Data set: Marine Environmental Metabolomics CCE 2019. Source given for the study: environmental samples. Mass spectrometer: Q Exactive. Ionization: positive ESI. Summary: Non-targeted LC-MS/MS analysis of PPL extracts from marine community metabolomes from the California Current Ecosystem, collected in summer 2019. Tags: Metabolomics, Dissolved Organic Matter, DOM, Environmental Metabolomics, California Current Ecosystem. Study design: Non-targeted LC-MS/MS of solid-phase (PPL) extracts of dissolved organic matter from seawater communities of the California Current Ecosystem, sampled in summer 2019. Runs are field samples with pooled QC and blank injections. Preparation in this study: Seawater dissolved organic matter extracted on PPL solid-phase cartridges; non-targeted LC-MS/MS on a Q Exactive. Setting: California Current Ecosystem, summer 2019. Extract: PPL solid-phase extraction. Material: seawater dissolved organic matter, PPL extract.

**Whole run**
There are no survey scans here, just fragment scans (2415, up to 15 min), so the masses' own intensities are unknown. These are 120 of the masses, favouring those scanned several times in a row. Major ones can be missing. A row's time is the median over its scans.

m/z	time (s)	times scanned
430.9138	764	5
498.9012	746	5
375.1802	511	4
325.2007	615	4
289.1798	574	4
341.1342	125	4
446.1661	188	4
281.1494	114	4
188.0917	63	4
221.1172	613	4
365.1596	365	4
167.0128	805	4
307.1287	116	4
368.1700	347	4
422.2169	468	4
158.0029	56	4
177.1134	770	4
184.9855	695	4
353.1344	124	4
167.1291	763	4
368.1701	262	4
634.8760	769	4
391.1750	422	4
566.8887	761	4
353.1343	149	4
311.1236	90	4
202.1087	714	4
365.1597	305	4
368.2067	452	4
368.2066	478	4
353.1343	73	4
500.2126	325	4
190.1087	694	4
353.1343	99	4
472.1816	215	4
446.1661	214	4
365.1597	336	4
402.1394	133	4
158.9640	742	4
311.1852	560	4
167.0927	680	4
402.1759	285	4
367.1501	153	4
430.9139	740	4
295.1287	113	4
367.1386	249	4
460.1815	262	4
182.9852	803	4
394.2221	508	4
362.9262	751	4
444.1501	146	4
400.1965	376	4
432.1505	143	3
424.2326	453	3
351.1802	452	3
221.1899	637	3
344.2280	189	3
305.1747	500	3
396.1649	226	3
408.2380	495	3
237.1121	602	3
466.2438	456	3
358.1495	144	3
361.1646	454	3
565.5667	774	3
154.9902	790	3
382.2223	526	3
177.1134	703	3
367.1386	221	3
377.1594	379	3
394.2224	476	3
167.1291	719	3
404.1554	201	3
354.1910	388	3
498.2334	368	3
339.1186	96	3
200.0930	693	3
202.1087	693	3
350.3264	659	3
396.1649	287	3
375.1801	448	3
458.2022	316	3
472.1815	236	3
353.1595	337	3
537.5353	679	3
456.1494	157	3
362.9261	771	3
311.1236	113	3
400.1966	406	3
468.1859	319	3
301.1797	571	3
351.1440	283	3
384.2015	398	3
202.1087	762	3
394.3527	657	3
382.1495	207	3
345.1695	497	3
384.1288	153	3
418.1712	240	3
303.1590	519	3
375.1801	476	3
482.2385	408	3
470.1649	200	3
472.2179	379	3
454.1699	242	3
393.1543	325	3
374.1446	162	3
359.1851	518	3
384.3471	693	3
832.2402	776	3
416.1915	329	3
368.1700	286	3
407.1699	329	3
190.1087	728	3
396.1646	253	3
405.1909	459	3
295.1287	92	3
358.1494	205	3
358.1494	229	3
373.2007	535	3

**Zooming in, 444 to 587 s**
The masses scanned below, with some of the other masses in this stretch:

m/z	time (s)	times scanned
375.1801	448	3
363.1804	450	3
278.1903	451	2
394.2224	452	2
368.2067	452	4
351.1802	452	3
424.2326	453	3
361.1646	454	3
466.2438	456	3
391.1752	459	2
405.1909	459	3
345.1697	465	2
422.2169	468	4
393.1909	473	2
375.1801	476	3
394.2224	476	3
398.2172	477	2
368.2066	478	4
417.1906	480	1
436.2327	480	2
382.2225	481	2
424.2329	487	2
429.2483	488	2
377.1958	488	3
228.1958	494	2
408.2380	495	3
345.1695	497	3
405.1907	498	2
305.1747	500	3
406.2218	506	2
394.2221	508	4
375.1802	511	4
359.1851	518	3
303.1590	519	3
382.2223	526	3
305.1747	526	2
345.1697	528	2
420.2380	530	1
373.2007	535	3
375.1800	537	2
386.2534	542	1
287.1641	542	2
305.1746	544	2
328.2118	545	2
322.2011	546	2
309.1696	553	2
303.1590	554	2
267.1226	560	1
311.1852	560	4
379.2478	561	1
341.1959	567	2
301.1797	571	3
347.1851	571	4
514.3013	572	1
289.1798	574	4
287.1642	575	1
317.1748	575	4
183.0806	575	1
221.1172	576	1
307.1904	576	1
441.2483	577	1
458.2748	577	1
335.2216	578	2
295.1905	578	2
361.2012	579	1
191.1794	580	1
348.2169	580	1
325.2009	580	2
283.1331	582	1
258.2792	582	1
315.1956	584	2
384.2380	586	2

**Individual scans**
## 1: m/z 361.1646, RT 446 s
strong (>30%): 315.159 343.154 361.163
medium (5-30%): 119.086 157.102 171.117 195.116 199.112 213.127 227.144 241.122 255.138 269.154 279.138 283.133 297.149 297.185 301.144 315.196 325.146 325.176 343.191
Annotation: Neutral losses: CH2O2 to 315.159, C2H4O2 to 301.144, CH2O2 + H2O to 297.149, C6H10O5 to 199.112. By mass alone: 171.117 C13H15+, 157.102 C12H13+, 119.086 C9H11+. Formula: undetermined. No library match.

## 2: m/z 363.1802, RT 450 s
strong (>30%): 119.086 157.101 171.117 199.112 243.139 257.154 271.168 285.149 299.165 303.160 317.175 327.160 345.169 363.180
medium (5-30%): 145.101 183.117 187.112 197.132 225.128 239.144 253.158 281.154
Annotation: Ion C20H27O6+, likely [M+H]+ of C20H26O6; structure open.
Annotated peaks:
- 363.180: C20H27O6+ precursor
- 327.160: C20H23O4+
- 317.175: C19H25O4+
- 303.160: C18H23O4+
- 299.165: C19H23O3+
- 285.149: C18H21O3+
- 281.154: C19H21O2+
- 257.154: C17H21O2+
- 243.139: C16H19O2+
- 239.144: C17H19O+
- 225.128: C16H17O+
- 199.112: C14H15O+
- 187.112: C13H15O+
- 183.117: C14H15+
- 171.117: C13H15+
- 157.101: C12H13+
- 145.101: C11H13+
- 119.086: C9H11+

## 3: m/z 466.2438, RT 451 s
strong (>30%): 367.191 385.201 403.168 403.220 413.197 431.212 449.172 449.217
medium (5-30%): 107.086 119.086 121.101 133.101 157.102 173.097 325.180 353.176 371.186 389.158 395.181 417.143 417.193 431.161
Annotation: Composition C24H36NO8+; not identified further.
Annotated peaks:
- 449.217: C24H33O8+
- 417.193: C23H29O7+
- 413.197: C24H29O6+
- 403.220: C19H33NO8+•
- 385.201: C23H29O5+
- 371.186: C22H27O5+
- 367.191: C23H27O4+
- 353.176: C22H25O4+
- 325.180: C21H25O3+
- 173.097: C12H13O+
- 157.102: C12H13+
- 133.101: C10H13+
- 121.101: C9H13+
- 119.086: C9H11+
- 107.086: C8H11+

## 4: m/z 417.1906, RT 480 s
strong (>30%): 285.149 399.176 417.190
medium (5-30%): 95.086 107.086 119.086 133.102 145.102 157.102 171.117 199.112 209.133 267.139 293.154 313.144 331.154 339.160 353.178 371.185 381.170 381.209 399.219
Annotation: Composition C23H29O7+; not identified further.
Annotated peaks:
- 417.190: C23H29O7+ precursor
- 381.170: C23H25O5+
- 339.160: C21H23O4+
- 331.154: C19H23O5+
- 313.144: C19H21O4+
- 293.154: C20H21O2+
- 285.149: C18H21O3+
- 267.139: C18H19O2+
- 209.133: C16H17+
- 199.112: C14H15O+
- 171.117: C13H15+
- 157.102: C12H13+
- 145.102: C11H13+
- 133.102: C10H13+
- 119.086: C9H11+
- 107.086: C8H11+
- 95.086: C7H11+

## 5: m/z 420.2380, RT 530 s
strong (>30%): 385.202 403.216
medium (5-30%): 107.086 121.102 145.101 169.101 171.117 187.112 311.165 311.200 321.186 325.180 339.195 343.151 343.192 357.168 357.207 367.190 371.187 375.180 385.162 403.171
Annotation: Ion C23H34NO6+, likely [M+NH4]+ of C23H30O6; structure open.
Annotated peaks:
- 385.202: C23H29O5+
- 375.180: C21H27O6+
- 371.187: C22H27O5+
- 367.190: C23H27O4+
- 357.207: C22H29O4+
- 343.192: C21H27O4+
- 325.180: C21H25O3+
- 321.186: C22H25O2+
- 311.200: C21H27O2+
- 311.165: C20H23O3+
- 187.112: C13H15O+
- 171.117: C13H15+
- 169.101: C13H13+
- 145.101: C11H13+
- 121.102: C9H13+
- 107.086: C8H11+

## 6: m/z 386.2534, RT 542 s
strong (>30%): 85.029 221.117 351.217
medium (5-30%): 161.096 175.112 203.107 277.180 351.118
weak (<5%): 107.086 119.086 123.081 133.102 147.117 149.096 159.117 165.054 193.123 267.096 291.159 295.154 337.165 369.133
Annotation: Ion C20H36NO6+, likely [M+NH4]+ of C20H32O6; structure open.
Annotated peaks:
- 351.217: C20H31O5+
- 277.180: C17H25O3+
- 203.107: C13H15O2+
- 193.123: C12H17O2+
- 175.112: C12H15O+
- 161.096: C11H13O+
- 85.029: C4H5O2+

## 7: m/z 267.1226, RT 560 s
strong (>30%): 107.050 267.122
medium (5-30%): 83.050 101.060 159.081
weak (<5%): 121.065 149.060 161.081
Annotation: Composition C14H19O5+; not identified further.
Annotated peaks:
- 267.122: C14H19O5+ precursor
- 159.081: C11H11O+
- 107.050: C7H7O+
- 101.060: C5H9O2+
- 83.050: C5H7O+

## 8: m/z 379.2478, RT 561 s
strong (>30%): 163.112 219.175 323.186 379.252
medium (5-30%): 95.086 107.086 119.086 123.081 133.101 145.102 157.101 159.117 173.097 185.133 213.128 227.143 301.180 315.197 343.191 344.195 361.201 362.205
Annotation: Ion C22H35O5+, likely [M+H]+ of C22H34O5; structure open.
Annotated peaks:
- 379.252: C22H35O5+ precursor
- 323.186: C18H27O5+
- 315.197: C20H27O3+
- 301.180: C19H25O3+
- 219.175: C15H23O+
- 185.133: C14H17+
- 173.097: C12H13O+
- 163.112: C11H15O+
- 159.117: C12H15+
- 157.101: C12H13+
- 145.102: C11H13+
- 133.101: C10H13+
- 123.081: C8H11O+
- 119.086: C9H11+
- 107.086: C8H11+
- 95.086: C7H11+
Candidates for C22H34O5 [M+H]+, with the chance of each:
- Pleuromutilin, C=CC1(C)CC(OC(=O)CO)C2(C)C(C)CCC3(CCC(=O)C32)C(C)C1O (0.12)
- other (0.88)

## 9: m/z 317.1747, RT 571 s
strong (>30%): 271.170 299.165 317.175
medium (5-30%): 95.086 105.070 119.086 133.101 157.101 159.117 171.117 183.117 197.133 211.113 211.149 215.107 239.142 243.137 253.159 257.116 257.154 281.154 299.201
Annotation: Ion C19H25O4+, likely [M+H]+ of C19H24O4; structure open.
Annotated peaks:
- 317.175: C19H25O4+ precursor
- 299.165: C19H23O3+
- 281.154: C19H21O2+
- 271.170: C18H23O2+
- 257.154: C17H21O2+
- 253.159: C18H21O+
- 215.107: C14H15O2+
- 211.149: C16H19+
- 211.113: C15H15O+
- 197.133: C15H17+
- 183.117: C14H15+
- 171.117: C13H15+
- 159.117: C12H15+
- 157.101: C12H13+
- 133.101: C10H13+
- 119.086: C9H11+
- 105.070: C8H9+
- 95.086: C7H11+

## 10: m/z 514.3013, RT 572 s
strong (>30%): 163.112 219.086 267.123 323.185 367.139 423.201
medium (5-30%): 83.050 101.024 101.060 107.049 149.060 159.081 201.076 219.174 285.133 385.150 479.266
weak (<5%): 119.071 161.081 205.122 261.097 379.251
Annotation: Ion C26H44NO9+, likely [M+NH4]+ of C26H40O9; structure open. Likely class: Benzene and substituted derivatives.
Annotated peaks:
- 479.266: C26H39O8+
- 385.150: C18H25O9+
- 323.185: C18H27O5+
- 285.133: C14H21O6+
- 267.123: C14H19O5+
- 219.174: C15H23O+
- 219.086: C9H15O6+
- 205.122: C13H17O2+
- 201.076: C9H13O5+
- 163.112: C11H15O+
- 161.081: C7H13O4+
- 159.081: C11H11O+
- 149.060: C9H9O2+
- 119.071: C5H11O3+
- 107.049: C7H7O+
- 101.060: C5H9O2+
- 101.024: C4H5O3+
- 83.050: C5H7O+
Candidates for C26H40O9 [M+NH4]+, with the chance of each:
- CC(C)(C)c1cc(CCC(=O)OCC(CO)(CO)COC(=O)CCC(=O)O)cc(C(C)(C)C)c1O (in silico) (0.17)
- other (0.83)

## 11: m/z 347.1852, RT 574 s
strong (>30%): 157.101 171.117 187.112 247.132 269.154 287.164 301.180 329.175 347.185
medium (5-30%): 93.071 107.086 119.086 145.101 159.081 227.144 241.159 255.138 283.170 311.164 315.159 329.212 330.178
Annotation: Composition C20H27O5+; not identified further.
Annotated peaks:
- 347.185: C20H27O5+ precursor
- 329.175: C20H25O4+
- 311.164: C20H23O3+
- 301.180: C19H25O3+
- 287.164: C18H23O3+
- 283.170: C19H23O2+
- 269.154: C18H21O2+
- 255.138: C17H19O2+
- 241.159: C17H21O+
- 227.144: C16H19O+
- 187.112: C13H15O+
- 171.117: C13H15+
- 159.081: C11H11O+
- 157.101: C12H13+
- 145.101: C11H13+
- 119.086: C9H11+
- 107.086: C8H11+
- 93.071: C7H9+

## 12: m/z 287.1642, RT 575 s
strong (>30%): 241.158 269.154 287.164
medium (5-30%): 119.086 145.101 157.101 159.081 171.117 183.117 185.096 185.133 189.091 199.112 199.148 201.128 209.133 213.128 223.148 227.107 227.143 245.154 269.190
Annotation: Composition C18H23O3+; not identified further.
Annotated peaks:
- 287.164: C18H23O3+ precursor
- 269.154: C18H21O2+
- 245.154: C16H21O2+
- 227.143: C16H19O+
- 227.107: C15H15O2+
- 223.148: C17H19+
- 213.128: C15H17O+
- 209.133: C16H17+
- 201.128: C14H17O+
- 199.148: C15H19+
- 199.112: C14H15O+
- 189.091: C12H13O2+
- 185.133: C14H17+
- 185.096: C13H13O+
- 183.117: C14H15+
- 171.117: C13H15+
- 159.081: C11H11O+
- 157.101: C12H13+
- 145.101: C11H13+
- 119.086: C9H11+

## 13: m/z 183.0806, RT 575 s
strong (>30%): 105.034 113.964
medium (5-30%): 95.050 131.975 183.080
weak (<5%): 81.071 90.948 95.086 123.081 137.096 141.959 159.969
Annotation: C13H10O, seen as [M+H]+; assigned to Benzophenone, O=C(c1ccccc1)c1ccccc1.
Annotated peaks:
- 183.080: C13H11O+ precursor
- 105.034: C7H5O+ benzoyl
- 95.050: C6H7O+
Candidates for C13H10O [M+H]+, with the chance of each:
- Benzophenone, O=C(c1ccccc1)c1ccccc1 (0.94)
- other (0.06)

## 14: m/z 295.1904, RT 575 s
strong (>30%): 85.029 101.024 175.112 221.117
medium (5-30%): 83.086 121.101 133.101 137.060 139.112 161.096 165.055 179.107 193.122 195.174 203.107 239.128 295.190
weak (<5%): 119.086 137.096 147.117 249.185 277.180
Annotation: Ion C17H27O4+, likely [M+H]+ of C17H26O4; structure open.
Annotated peaks:
- 295.190: C17H27O4+ precursor
- 249.185: C16H25O2+
- 239.128: C13H19O4+
- 221.117: C13H17O3+
- 195.174: C13H23O+
- 193.122: C12H17O2+
- 179.107: C11H15O2+
- 175.112: C12H15O+
- 165.055: C9H9O3+
- 161.096: C11H13O+
- 139.112: C9H15O+
- 137.060: C8H9O2+
- 133.101: C10H13+
- 121.101: C9H13+
- 101.024: C4H5O3+
- 85.029: C4H5O2+
- 83.086: C6H11+

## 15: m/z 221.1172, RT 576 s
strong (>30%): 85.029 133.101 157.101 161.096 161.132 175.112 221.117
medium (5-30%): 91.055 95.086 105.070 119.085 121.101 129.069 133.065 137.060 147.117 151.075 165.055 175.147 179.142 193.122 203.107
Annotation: Composition C13H17O3+; not identified further.
Annotated peaks:
- 221.117: C13H17O3+ precursor
- 203.107: C13H15O2+
- 193.122: C12H17O2+
- 175.112: C12H15O+
- 165.055: C9H9O3+
- 161.096: C11H13O+
- 157.101: C12H13+
- 147.117: C11H15+
- 137.060: C8H9O2+
- 133.101: C10H13+
- 133.065: C9H9O+
- 129.069: C10H9+
- 121.101: C9H13+
- 119.085: C9H11+
- 105.070: C8H9+
- 95.086: C7H11+
- 91.055: C7H7+
- 85.029: C4H5O2+

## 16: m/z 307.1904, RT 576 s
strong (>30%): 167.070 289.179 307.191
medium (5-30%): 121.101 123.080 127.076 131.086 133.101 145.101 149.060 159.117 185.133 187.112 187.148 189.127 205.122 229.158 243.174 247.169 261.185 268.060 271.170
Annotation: Composition C18H27O4+; not identified further.
Annotated peaks:
- 307.191: C18H27O4+ precursor
- 271.170: C18H23O2+
- 261.185: C17H25O2+
- 247.169: C16H23O2+
- 205.122: C13H17O2+
- 189.127: C13H17O+
- 187.112: C13H15O+
- 185.133: C14H17+
- 167.070: C9H11O3+
- 159.117: C12H15+
- 149.060: C9H9O2+
- 145.101: C11H13+
- 133.101: C10H13+
- 131.086: C10H11+
- 127.076: C7H11O2+
- 123.080: C8H11O+
- 121.101: C9H13+

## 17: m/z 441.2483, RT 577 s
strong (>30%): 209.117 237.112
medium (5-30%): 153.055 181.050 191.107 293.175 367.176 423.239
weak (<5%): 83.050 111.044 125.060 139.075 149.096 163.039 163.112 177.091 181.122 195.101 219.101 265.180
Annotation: Ion formula probably C23H37O8+.
Annotated peaks:
- 423.239: C23H35O7+
- 367.176: C19H27O7+
- 293.175: C17H25O4+
- 237.112: C13H17O4+
- 219.101: C13H15O3+
- 209.117: C12H17O3+
- 191.107: C12H15O2+
- 181.050: C9H9O4+
- 153.055: C8H9O3+

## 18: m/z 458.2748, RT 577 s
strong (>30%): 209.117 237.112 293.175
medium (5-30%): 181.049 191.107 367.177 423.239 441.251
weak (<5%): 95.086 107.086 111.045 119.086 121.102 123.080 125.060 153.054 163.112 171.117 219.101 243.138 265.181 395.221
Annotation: Ion C23H40NO8+, likely [M+NH4]+ of C23H36O8; structure open.
Annotated peaks:
- 441.251: C23H37O8+
- 423.239: C23H35O7+
- 293.175: C17H25O4+
- 237.112: C13H17O4+
- 209.117: C12H17O3+
- 191.107: C12H15O2+
- 181.049: C9H9O4+
- 153.054: C8H9O3+

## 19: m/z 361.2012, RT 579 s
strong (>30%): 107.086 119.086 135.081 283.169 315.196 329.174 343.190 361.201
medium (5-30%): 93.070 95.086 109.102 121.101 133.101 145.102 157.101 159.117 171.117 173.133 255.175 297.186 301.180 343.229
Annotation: Composition C21H29O5+; not identified further.
Annotated peaks:
- 361.201: C21H29O5+ precursor
- 343.190: C21H27O4+
- 315.196: C20H27O3+
- 301.180: C19H25O3+
- 297.186: C20H25O2+
- 283.169: C19H23O2+
- 255.175: C18H23O+
- 173.133: C13H17+
- 171.117: C13H15+
- 159.117: C12H15+
- 157.101: C12H13+
- 145.102: C11H13+
- 135.081: C9H11O+
- 133.101: C10H13+
- 121.101: C9H13+
- 119.086: C9H11+
- 109.102: C8H13+
- 107.086: C8H11+
- 95.086: C7H11+
- 93.070: C7H9+

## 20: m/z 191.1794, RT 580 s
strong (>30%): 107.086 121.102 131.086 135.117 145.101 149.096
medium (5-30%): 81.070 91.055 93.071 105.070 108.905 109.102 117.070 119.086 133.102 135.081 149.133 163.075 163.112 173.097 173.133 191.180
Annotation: Composition C14H23+; not identified further.
Annotated peaks:
- 191.180: C14H23+ precursor
- 149.133: C11H17+
- 135.117: C10H15+
- 133.102: C10H13+
- 121.102: C9H13+
- 119.086: C9H11+
- 109.102: C8H13+
- 107.086: C8H11+
- 105.070: C8H9+
- 93.071: C7H9+
- 91.055: C7H7+
- 81.070: C6H9+

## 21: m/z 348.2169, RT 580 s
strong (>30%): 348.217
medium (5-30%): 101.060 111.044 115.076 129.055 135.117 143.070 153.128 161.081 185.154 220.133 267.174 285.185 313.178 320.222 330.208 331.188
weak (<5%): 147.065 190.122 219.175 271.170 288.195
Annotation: Composition C20H30NO4+; not identified further.
Annotated peaks:
- 348.217: C20H30NO4+ precursor
- 330.208: C20H28NO3+
- 320.222: C19H30NO3+
- 285.185: C19H25O2+
- 271.170: C18H23O2+
- 267.174: C19H23O+
- 220.133: C13H18NO2+
- 219.175: C15H23O+
- 185.154: C11H21O2+
- 161.081: C7H13O4+
- 153.128: C10H17O+
- 147.065: C6H11O4+
- 143.070: C7H11O3+
- 135.117: C10H15+
- 129.055: C6H9O3+
- 115.076: C6H11O2+
- 111.044: C6H7O2+
- 101.060: C5H9O2+

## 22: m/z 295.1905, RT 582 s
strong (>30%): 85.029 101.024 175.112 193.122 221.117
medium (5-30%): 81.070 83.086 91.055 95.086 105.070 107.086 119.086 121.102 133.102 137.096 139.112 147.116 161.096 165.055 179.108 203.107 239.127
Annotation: Ion C17H27O4+, likely [M+H]+ of C17H26O4; structure open.
Annotated peaks:
- 193.122: C12H17O2+
- 179.108: C11H15O2+
- 175.112: C12H15O+
- 165.055: C9H9O3+
- 161.096: C11H13O+
- 147.116: C11H15+
- 139.112: C9H15O+
- 137.096: C9H13O+
- 133.102: C10H13+
- 121.102: C9H13+
- 119.086: C9H11+
- 107.086: C8H11+
- 105.070: C8H9+
- 101.024: C4H5O3+
- 95.086: C7H11+
- 91.055: C7H7+
- 85.029: C4H5O2+
- 83.086: C6H11+
- 81.070: C6H9+

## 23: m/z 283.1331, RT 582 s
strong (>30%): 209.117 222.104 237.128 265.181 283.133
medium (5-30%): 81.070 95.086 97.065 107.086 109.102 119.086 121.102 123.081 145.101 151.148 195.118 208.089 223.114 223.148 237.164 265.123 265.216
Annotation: Composition C18H19O3+; not identified further.
Annotated peaks:
- 283.133: C18H19O3+ precursor
- 265.123: C18H17O2+
- 237.128: C17H17O+
- 222.104: C16H14O+•
- 208.089: C15H12O+•
- 195.118: C15H15+
- 145.101: C11H13+
- 123.081: C8H11O+
- 121.102: C9H13+
- 119.086: C9H11+
- 109.102: C8H13+
- 107.086: C8H11+
- 97.065: C6H9O+
- 95.086: C7H11+
- 81.070: C6H9+

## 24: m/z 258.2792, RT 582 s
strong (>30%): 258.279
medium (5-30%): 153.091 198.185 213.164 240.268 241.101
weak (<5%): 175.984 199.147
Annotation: Ion formula probably C16H36NO+.

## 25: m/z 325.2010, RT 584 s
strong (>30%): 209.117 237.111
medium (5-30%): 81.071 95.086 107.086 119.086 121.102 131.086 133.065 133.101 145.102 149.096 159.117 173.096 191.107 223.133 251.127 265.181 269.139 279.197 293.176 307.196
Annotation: Ion C18H29O5+, likely [M+H]+ of C18H28O5; structure open.
Annotated peaks:
- 293.176: C17H25O4+
- 279.197: C17H27O3+
- 269.139: C14H21O5+
- 265.181: C16H25O3+
- 223.133: C13H19O3+
- 191.107: C12H15O2+
- 173.096: C12H13O+
- 159.117: C12H15+
- 149.096: C10H13O+
- 145.102: C11H13+
- 133.101: C10H13+
- 133.065: C9H9O+
- 131.086: C10H11+
- 121.102: C9H13+
- 119.086: C9H11+
- 107.086: C8H11+
- 95.086: C7H11+
- 81.071: C6H9+

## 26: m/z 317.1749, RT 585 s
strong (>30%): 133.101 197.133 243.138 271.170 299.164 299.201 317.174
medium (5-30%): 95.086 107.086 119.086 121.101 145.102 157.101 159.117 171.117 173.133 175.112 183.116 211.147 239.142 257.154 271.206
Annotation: Composition C19H25O4+; not identified further.
Annotated peaks:
- 317.174: C19H25O4+ precursor
- 299.164: C19H23O3+
- 271.170: C18H23O2+
- 257.154: C17H21O2+
- 243.138: C16H19O2+
- 197.133: C15H17+
- 183.116: C14H15+
- 175.112: C12H15O+
- 173.133: C13H17+
- 171.117: C13H15+
- 159.117: C12H15+
- 157.101: C12H13+
- 145.102: C11H13+
- 133.101: C10H13+
- 121.101: C9H13+
- 119.086: C9H11+
- 107.086: C8H11+
- 95.086: C7H11+

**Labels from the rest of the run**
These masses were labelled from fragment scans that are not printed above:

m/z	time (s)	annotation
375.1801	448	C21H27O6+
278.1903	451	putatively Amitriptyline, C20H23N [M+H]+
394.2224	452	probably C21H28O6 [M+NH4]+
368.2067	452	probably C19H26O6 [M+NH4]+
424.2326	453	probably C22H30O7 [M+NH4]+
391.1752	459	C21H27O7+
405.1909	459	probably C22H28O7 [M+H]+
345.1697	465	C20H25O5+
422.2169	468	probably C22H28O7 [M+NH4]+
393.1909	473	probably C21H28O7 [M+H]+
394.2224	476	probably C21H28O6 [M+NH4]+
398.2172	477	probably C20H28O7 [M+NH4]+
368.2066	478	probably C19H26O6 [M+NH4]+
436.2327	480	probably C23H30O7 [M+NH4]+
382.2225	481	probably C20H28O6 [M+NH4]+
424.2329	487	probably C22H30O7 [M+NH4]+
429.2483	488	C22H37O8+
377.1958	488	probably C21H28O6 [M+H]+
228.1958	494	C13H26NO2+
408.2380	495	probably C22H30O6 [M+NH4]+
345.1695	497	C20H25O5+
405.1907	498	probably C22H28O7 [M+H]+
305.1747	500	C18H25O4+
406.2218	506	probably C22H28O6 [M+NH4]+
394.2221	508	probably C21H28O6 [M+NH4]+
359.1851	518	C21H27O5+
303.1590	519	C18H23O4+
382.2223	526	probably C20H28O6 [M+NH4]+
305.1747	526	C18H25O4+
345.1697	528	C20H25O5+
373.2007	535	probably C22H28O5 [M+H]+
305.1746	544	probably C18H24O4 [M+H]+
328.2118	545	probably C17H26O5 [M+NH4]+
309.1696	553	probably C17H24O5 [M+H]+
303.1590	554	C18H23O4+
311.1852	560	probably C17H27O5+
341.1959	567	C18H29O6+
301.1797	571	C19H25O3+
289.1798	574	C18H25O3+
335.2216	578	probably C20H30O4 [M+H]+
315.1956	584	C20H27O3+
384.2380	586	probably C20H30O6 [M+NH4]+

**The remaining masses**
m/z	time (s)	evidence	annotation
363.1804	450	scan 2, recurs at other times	probably C20H26O6 [M+H]+ (perhaps background, or a peak's tail)
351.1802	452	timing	probably [M+H]+ of the molecule that gives 368.2067 (C19H26O6)
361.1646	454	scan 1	unassigned
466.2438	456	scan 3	C24H36NO8+
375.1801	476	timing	probably [M+H-H2O]+ of the molecule that gives 393.1909 (C21H28O7)
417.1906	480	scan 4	C23H29O7+
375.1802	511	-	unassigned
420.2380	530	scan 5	probably C23H30O6 [M+NH4]+
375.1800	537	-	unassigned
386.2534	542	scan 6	probably C20H32O6 [M+NH4]+
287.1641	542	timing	probably [M+H-H2O]+ of the molecule that gives 305.1746 (C18H24O4)
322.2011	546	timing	probably [M+NH4]+ of the molecule that gives 305.1746 (C18H24O4)
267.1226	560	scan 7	C14H19O5+
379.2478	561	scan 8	probably C22H34O5 [M+H]+
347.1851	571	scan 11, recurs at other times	C20H27O5+ (perhaps background, or a peak's tail)
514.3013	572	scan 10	probably C26H40O9 [M+NH4]+
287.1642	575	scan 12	C18H23O3+
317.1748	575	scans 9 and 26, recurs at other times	probably C19H24O4 [M+H]+ (perhaps background, or a peak's tail)
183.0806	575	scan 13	Benzophenone, C13H10O [M+H]+, usually a lab contaminant
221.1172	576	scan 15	C13H17O3+
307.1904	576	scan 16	C18H27O4+
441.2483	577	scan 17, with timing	probably [M+H]+ of the molecule that gives 458.2748 (C23H36O8)
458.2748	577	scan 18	probably C23H36O8 [M+NH4]+
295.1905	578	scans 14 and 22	probably C17H26O4 [M+H]+
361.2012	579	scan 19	C21H29O5+
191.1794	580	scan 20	C14H23+
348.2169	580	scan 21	C20H30NO4+
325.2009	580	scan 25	probably C18H28O5 [M+H]+
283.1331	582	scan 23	C18H19O3+
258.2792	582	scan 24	tentatively C16H36NO+

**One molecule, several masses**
- At 452 s, 2 masses probably come from one molecule, C19H26O6: 368.2067 [M+NH4]+ and 351.1802 [M+H]+.
- At 473 s, 2 masses probably come from one molecule, C21H28O7: 393.1909 [M+H]+ and 375.1801 [M+H-H2O]+.
- At 544 s, 3 masses probably come from one molecule, C18H24O4: 305.1746 [M+H]+, 322.2011 [M+NH4]+ and 287.1641 [M+H-H2O]+.
- At 577 s, 2 masses probably come from one molecule, C23H36O8: 458.2748 [M+NH4]+ and 441.2483 [M+H]+.